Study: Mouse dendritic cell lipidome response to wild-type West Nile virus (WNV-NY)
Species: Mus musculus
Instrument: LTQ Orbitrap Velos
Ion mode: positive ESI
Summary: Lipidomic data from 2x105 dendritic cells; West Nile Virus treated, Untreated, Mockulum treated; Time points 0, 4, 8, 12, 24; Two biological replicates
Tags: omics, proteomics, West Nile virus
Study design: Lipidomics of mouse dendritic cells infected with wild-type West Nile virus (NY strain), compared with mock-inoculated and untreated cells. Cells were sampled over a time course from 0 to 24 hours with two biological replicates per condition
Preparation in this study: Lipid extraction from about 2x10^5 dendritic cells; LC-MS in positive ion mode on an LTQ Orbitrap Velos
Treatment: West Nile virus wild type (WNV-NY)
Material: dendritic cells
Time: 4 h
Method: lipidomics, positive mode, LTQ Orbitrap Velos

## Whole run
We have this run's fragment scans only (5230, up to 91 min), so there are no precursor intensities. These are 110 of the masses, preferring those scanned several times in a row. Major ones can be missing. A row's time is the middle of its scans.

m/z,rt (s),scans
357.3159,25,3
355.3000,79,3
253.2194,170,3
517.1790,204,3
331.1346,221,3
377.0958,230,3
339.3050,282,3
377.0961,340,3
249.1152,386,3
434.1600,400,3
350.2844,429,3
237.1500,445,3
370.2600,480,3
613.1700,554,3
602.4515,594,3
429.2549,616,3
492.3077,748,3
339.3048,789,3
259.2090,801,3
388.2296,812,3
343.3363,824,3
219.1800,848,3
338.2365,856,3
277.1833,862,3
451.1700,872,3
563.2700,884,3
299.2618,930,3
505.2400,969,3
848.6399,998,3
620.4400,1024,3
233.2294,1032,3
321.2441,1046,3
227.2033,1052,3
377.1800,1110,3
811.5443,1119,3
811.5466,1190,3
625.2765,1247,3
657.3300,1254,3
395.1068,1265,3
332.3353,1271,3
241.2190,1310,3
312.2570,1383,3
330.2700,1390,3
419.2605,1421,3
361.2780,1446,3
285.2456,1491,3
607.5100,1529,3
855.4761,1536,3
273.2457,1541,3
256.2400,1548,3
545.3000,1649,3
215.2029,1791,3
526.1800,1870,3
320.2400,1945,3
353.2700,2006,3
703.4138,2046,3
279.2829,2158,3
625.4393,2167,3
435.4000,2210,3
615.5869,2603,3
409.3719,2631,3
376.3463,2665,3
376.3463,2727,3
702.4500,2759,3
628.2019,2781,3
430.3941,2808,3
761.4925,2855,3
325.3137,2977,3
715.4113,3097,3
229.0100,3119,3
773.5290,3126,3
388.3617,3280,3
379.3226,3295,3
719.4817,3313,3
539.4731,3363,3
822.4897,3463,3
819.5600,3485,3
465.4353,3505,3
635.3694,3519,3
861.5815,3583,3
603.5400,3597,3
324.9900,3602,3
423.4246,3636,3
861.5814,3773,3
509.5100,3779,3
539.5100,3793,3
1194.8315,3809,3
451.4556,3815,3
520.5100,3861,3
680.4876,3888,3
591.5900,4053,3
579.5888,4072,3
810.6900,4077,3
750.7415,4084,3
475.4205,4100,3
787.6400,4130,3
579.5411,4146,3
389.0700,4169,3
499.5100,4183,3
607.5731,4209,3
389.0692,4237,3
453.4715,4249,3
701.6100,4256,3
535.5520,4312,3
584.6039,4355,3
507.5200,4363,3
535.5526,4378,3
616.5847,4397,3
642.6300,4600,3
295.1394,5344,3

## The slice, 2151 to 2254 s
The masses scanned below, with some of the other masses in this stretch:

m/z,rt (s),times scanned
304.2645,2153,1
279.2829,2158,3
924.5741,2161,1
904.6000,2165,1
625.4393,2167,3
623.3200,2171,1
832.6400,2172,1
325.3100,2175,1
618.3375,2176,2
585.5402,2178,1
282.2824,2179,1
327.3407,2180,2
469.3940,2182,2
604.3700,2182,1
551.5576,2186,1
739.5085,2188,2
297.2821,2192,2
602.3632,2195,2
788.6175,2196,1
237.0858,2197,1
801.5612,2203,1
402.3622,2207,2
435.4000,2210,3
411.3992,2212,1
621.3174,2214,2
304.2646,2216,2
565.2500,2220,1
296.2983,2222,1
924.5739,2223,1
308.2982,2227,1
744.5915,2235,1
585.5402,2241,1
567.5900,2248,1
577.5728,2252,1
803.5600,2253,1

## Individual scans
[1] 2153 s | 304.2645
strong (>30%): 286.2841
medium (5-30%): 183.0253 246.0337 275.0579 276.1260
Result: The ion is C18H35NNaO+. This ion alone may not settle the call.

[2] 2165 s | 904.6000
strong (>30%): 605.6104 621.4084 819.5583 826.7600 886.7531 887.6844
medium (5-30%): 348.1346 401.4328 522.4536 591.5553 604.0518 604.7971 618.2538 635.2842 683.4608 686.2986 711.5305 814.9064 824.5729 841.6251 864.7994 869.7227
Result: A weak lead: PI 38:4, C47H83O13P, [M+NH4]+.

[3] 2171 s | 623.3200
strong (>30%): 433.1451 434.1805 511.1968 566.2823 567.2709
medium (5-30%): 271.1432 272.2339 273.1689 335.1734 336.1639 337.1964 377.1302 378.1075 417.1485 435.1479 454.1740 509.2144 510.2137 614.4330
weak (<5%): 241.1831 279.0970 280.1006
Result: Tentative composition C33H51O7P2+. The selected precursor is its M+2 isotope peak.

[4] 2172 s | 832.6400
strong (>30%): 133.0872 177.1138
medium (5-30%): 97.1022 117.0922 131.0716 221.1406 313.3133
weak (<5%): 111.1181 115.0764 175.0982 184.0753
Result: Tentatively CCCCCCCCCCCCCCCCOCCOCCOCCOCCOCCOCCOCCOCCOCCOCCOCCOCCOCCO or a related isomer (C42H86O14, [M+NH4]+). Confidence 0.52.
Possible structures for C42H86O14 [M+NH4]+ (probability): CCCCCCCCCCCCCCCCOCCOCCOCCOCCOCCOCCOCCOCCOCCOCCOCCOCCOCCO (0.46); other (0.54)
Peak assignments: m/z 97.1022 C7H13+; m/z 111.1181 C8H15+; m/z 117.0922 C6H13O2+; m/z 131.0716 C6H11O3+; m/z 133.0872 C6H13O3+; m/z 177.1138 C8H17O4+; m/z 221.1406 C10H21O5+; m/z 313.3133 C20H41O2+

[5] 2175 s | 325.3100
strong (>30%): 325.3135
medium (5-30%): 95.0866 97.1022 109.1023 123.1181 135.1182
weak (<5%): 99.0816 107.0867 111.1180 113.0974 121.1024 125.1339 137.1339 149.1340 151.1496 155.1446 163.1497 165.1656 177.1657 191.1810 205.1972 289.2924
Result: C21H41O2+; most likely C21H40O2 as [M+H]+. No structure assigned. Confidence 0.89.
Peak assignments: m/z 95.0866 C7H11+; m/z 97.1022 C7H13+; m/z 99.0816 C6H11O+; m/z 107.0867 C8H11+; m/z 109.1023 C8H13+; m/z 111.1180 C8H15+; m/z 113.0974 C7H13O+; m/z 121.1024 C9H13+; m/z 123.1181 C9H15+; m/z 125.1339 C9H17+; m/z 135.1182 C10H15+; m/z 137.1339 C10H17+; m/z 149.1340 C11H17+; m/z 151.1496 C11H19+; m/z 155.1446 C10H19O+; m/z 163.1497 C12H19+; m/z 165.1656 C12H21+; m/z 177.1657 C13H21+; m/z 289.2924 C21H37+ (2 H2O lost); m/z 325.3135 precursor

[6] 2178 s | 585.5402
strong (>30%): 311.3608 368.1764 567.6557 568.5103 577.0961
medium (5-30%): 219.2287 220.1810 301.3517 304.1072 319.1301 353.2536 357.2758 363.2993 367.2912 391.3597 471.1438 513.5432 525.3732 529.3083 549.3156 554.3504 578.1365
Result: The ion is C36H70N2NaO2+. This ion alone may not settle the call. Some main peaks are unassigned, so the spectrum may be mixed.

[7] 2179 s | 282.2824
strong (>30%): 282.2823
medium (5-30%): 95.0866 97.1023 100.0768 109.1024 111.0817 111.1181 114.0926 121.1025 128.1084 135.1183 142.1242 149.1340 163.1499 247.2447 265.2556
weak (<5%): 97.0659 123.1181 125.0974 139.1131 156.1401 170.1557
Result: A weak lead: FA 18:1 amide, C18H35NO, [M+H]+. Confidence 0.53.
Peak assignments: m/z 95.0866 C7H11+; m/z 97.0659 C6H9O+; m/z 97.1023 C7H13+; m/z 100.0768 C5H10NO+; m/z 109.1024 C8H13+; m/z 111.0817 C7H11O+; m/z 111.1181 C8H15+; m/z 114.0926 C6H12NO+; m/z 121.1025 C9H13+; m/z 123.1181 C9H15+; m/z 125.0974 C8H13O+; m/z 128.1084 C7H14NO+; m/z 135.1183 C10H15+; m/z 139.1131 C9H15O+; m/z 142.1242 C8H16NO+; m/z 149.1340 C11H17+; m/z 156.1401 C9H18NO+; m/z 170.1557 C10H20NO+; m/z 247.2447 C18H31+ (H2O + NH3 lost); m/z 265.2556 C18H33O+ (NH3 lost); m/z 282.2823 precursor

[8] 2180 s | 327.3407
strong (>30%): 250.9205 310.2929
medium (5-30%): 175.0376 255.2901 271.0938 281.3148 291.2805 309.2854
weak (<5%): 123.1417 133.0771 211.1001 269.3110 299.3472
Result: The ion is C20H43N2O+. This scan alone may not settle the call. Some main peaks are unassigned, so the spectrum may be mixed.

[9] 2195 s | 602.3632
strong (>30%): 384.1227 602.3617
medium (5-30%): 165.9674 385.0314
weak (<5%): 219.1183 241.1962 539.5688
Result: The ion is C34H49N3NaO5+. This scan alone may not settle the call. Some main peaks are unassigned, so the spectrum may be mixed.

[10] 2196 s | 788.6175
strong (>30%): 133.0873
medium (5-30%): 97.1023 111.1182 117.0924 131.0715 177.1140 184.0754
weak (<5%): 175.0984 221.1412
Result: Tentatively CCCCCCCCCCCCCCCCOCCOCCOCCOCCOCCOCCOCCOCCOCCOCCOCCOCCO or a related isomer (C40H82O13, [M+NH4]+). Confidence 0.52.
Possible structures for C40H82O13 [M+NH4]+ (probability): CCCCCCCCCCCCCCCCOCCOCCOCCOCCOCCOCCOCCOCCOCCOCCOCCOCCO (0.42); CCCCCCCCC(CCCCCC)COCCOCCOCCOCCOCCOCCOCCOCCOCCOCCOCCOCCO (0.04); other (0.54)
Peak assignments: m/z 97.1023 C7H13+; m/z 111.1182 C8H15+; m/z 117.0924 C6H13O2+; m/z 131.0715 C6H11O3+; m/z 133.0873 C6H13O3+; m/z 177.1140 C8H17O4+

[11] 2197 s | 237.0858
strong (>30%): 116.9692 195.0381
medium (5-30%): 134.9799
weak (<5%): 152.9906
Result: Likely calcium adduct ion: CaC8H21O3S+. Confidence 0.93.

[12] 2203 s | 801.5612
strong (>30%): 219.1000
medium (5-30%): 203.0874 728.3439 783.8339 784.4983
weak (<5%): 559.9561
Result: Tentative composition C48H73N4O6+. This ion alone may not settle the call. Confidence 0.63.
Peak assignments: m/z 203.0874 C16H11+; m/z 219.1000 C8H15N2O5+

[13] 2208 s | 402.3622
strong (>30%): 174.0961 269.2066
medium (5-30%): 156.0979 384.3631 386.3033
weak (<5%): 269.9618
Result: The ion is C23H48NO4+. This scan alone may not settle the call. Some main peaks are unassigned, so the spectrum may be mixed.

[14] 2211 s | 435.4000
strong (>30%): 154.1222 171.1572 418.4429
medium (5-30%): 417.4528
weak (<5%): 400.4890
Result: The ion is C27H51N2O2+. This scan alone may not settle the call. Some main peaks are unassigned, so the spectrum may be mixed.

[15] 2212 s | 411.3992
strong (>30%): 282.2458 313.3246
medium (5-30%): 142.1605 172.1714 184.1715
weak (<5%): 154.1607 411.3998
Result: C25H51N2O2+; most likely C25H50N2O2 as [M+H]+. No structure assigned. Confidence 0.72. Likely class: Fatty Acyls.
Peak assignments: m/z 142.1605 C9H20N+; m/z 172.1714 C10H22NO+; m/z 184.1715 C11H22NO+; m/z 282.2458 C17H32NO2+; m/z 313.3246 C19H41N2O+ (C6H10O lost); m/z 411.3998 precursor

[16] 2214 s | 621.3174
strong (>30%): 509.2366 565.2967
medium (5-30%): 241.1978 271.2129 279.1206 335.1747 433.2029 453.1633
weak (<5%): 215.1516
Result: C33H51O7P2+; most likely C33H50O7P2 as [M+H]+. No structure assigned. Confidence 0.89. Likely class: Benzene and substituted derivatives. This scan alone may not settle the call.
Possible structures for C33H50O7P2 [M+H]+ (probability): CC(C)(C)c1ccc(OP2OCC3(CO2)COP(=O)(Oc2ccc(C(C)(C)C)cc2C(C)(C)C)OC3)c(C(C)(C)C)c1 (0.29); CC(C)(C)c1ccc(OP2(=O)OCC3(CO2)COP(=O)(c2ccc(C(C)(C)C)cc2C(C)(C)C)OC3)c(C(C)(C)C)c1 (in silico) (0.03); other (0.68)
Peak assignments: m/z 241.1978 C18H25+; m/z 453.1633 C22H31O6P2+; m/z 509.2366 C30H39O3P2+; m/z 565.2967 C30H47O6P2+ (C3H4O lost)

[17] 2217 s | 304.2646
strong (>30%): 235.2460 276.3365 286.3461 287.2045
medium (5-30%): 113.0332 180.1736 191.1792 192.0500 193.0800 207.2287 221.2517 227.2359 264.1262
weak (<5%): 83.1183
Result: The ion is C18H35NNaO+. This ion alone may not settle the call. Some main peaks are unassigned, so the spectrum may be mixed.

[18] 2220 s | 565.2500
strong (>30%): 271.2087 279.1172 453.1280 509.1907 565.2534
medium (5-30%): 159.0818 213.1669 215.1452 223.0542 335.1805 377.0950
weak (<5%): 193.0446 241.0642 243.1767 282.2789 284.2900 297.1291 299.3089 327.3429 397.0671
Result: Tentative composition C29H43O7P2+. Confidence 0.58.
Peak assignments: m/z 159.0818 C11H11O+; m/z 213.1669 C16H21+; m/z 215.1452 C15H19O+; m/z 241.0642 C11H14O4P+; m/z 271.2087 C19H27O+; m/z 377.0950 C15H23O7P2+; m/z 453.1280 C21H27O7P2+; m/z 509.1907 C25H35O7P2+ (C4H8 lost); m/z 565.2534 precursor

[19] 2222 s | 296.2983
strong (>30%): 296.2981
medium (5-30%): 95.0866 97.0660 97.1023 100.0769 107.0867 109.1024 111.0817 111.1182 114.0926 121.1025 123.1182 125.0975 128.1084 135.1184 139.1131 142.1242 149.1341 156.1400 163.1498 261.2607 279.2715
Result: C19H38NO+; most likely C19H37NO as [M+H]+. No structure assigned. Confidence 0.88. Likely class: Fatty Acyls.
Peak assignments: m/z 95.0866 C7H11+; m/z 97.0660 C6H9O+; m/z 97.1023 C7H13+; m/z 100.0769 C5H10NO+; m/z 107.0867 C8H11+; m/z 109.1024 C8H13+; m/z 111.0817 C7H11O+; m/z 111.1182 C8H15+; m/z 114.0926 C6H12NO+; m/z 121.1025 C9H13+; m/z 123.1182 C9H15+; m/z 125.0975 C8H13O+; m/z 128.1084 C7H14NO+; m/z 135.1184 C10H15+; m/z 139.1131 C9H15O+; m/z 142.1242 C8H16NO+; m/z 149.1341 C11H17+; m/z 156.1400 C9H18NO+; m/z 261.2607 C19H33+ (H2O + NH3 lost); m/z 279.2715 C19H35O+ (NH3 lost); m/z 296.2981 precursor

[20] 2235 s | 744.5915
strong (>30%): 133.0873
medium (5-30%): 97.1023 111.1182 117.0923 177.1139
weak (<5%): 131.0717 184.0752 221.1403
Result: Tentatively CCCCCCCCCCCCCCCCOCCOCCOCCOCCOCCOCCOCCOCCOCCOCCOCCO or a related isomer (C38H78O12, [M+NH4]+). Confidence 0.62. Likely class: Organooxygen compounds.
Peak assignments: m/z 97.1023 C7H13+; m/z 111.1182 C8H15+; m/z 117.0923 C6H13O2+; m/z 131.0717 C6H11O3+; m/z 133.0873 C6H13O3+; m/z 177.1139 C8H17O4+; m/z 221.1403 C10H21O5+

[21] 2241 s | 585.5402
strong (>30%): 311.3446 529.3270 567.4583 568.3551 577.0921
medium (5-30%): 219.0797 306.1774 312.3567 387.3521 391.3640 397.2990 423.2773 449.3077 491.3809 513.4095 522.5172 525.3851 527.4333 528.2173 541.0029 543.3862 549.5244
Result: The ion is C36H70N2NaO2+. This ion alone may not settle the call. Some main peaks are unassigned, so the spectrum may be mixed.

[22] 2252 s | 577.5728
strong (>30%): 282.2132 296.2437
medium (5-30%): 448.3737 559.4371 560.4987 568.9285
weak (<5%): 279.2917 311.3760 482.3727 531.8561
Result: Candidate ion formulas, none certain: C37H73N2O2+, score 0.13.

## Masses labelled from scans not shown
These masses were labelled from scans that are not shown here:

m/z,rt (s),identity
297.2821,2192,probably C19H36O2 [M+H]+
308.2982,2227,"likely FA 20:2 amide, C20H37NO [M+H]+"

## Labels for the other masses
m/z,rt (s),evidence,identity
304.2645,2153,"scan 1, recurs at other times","probably C18H35NNaO+ (perhaps background, or a peak's tail)"
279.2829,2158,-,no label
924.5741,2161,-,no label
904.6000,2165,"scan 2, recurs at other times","tentatively PI 38:4, C47H83O13P [M+NH4]+ (perhaps background, or a peak's tail)"
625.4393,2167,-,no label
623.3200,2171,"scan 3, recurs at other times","perhaps an isotope peak of C33H51O7P2+ (perhaps background, or a peak's tail)"
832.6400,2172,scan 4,"tentatively CCCCCCCCCCCCCCCCOCCOCCOCCOCCOCCOCCOCCOCCOCCOCCOCCOCCOCCO or an isomer, C42H86O14 [M+NH4]+, usually a lab contaminant"
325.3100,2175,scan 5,probably C21H40O2 [M+H]+
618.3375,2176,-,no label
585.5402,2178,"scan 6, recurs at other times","probably C36H70N2NaO2+ (the spectrum may be mixed) (perhaps background, or a peak's tail)"
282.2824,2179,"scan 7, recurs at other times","tentatively FA 18:1 amide, C18H35NO [M+H]+, usually a lab contaminant (perhaps background, or a peak's tail)"
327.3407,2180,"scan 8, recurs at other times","probably C20H43N2O+ (the spectrum may be mixed) (perhaps background, or a peak's tail)"
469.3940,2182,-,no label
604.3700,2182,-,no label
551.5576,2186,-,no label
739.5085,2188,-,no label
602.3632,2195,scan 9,probably C34H49N3NaO5+ (the spectrum may be mixed)
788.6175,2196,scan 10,"tentatively CCCCCCCCCCCCCCCCOCCOCCOCCOCCOCCOCCOCCOCCOCCOCCOCCOCCO or an isomer, C40H82O13 [M+NH4]+, usually a lab contaminant"
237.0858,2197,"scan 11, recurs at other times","probably a calcium adduct ion (perhaps background, or a peak's tail)"
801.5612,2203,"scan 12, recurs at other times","tentatively C48H73N4O6+ (perhaps background, or a peak's tail)"
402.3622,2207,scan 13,probably C23H48NO4+ (the spectrum may be mixed)
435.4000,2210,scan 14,probably C27H51N2O2+ (the spectrum may be mixed)
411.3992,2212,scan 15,probably C25H50N2O2 [M+H]+
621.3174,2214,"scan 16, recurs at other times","probably C33H50O7P2 [M+H]+ (perhaps background, or a peak's tail)"
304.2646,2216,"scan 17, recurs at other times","probably C18H35NNaO+ (the spectrum may be mixed) (perhaps background, or a peak's tail)"
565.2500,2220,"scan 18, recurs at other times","tentatively C29H43O7P2+ (perhaps background, or a peak's tail)"
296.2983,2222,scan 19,probably C19H37NO [M+H]+
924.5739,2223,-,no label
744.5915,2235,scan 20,"tentatively CCCCCCCCCCCCCCCCOCCOCCOCCOCCOCCOCCOCCOCCOCCOCCOCCO or an isomer, C38H78O12 [M+NH4]+, usually a lab contaminant"
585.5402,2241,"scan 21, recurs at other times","probably C36H70N2NaO2+ (the spectrum may be mixed) (perhaps background, or a peak's tail)"
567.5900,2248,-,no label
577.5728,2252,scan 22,no label
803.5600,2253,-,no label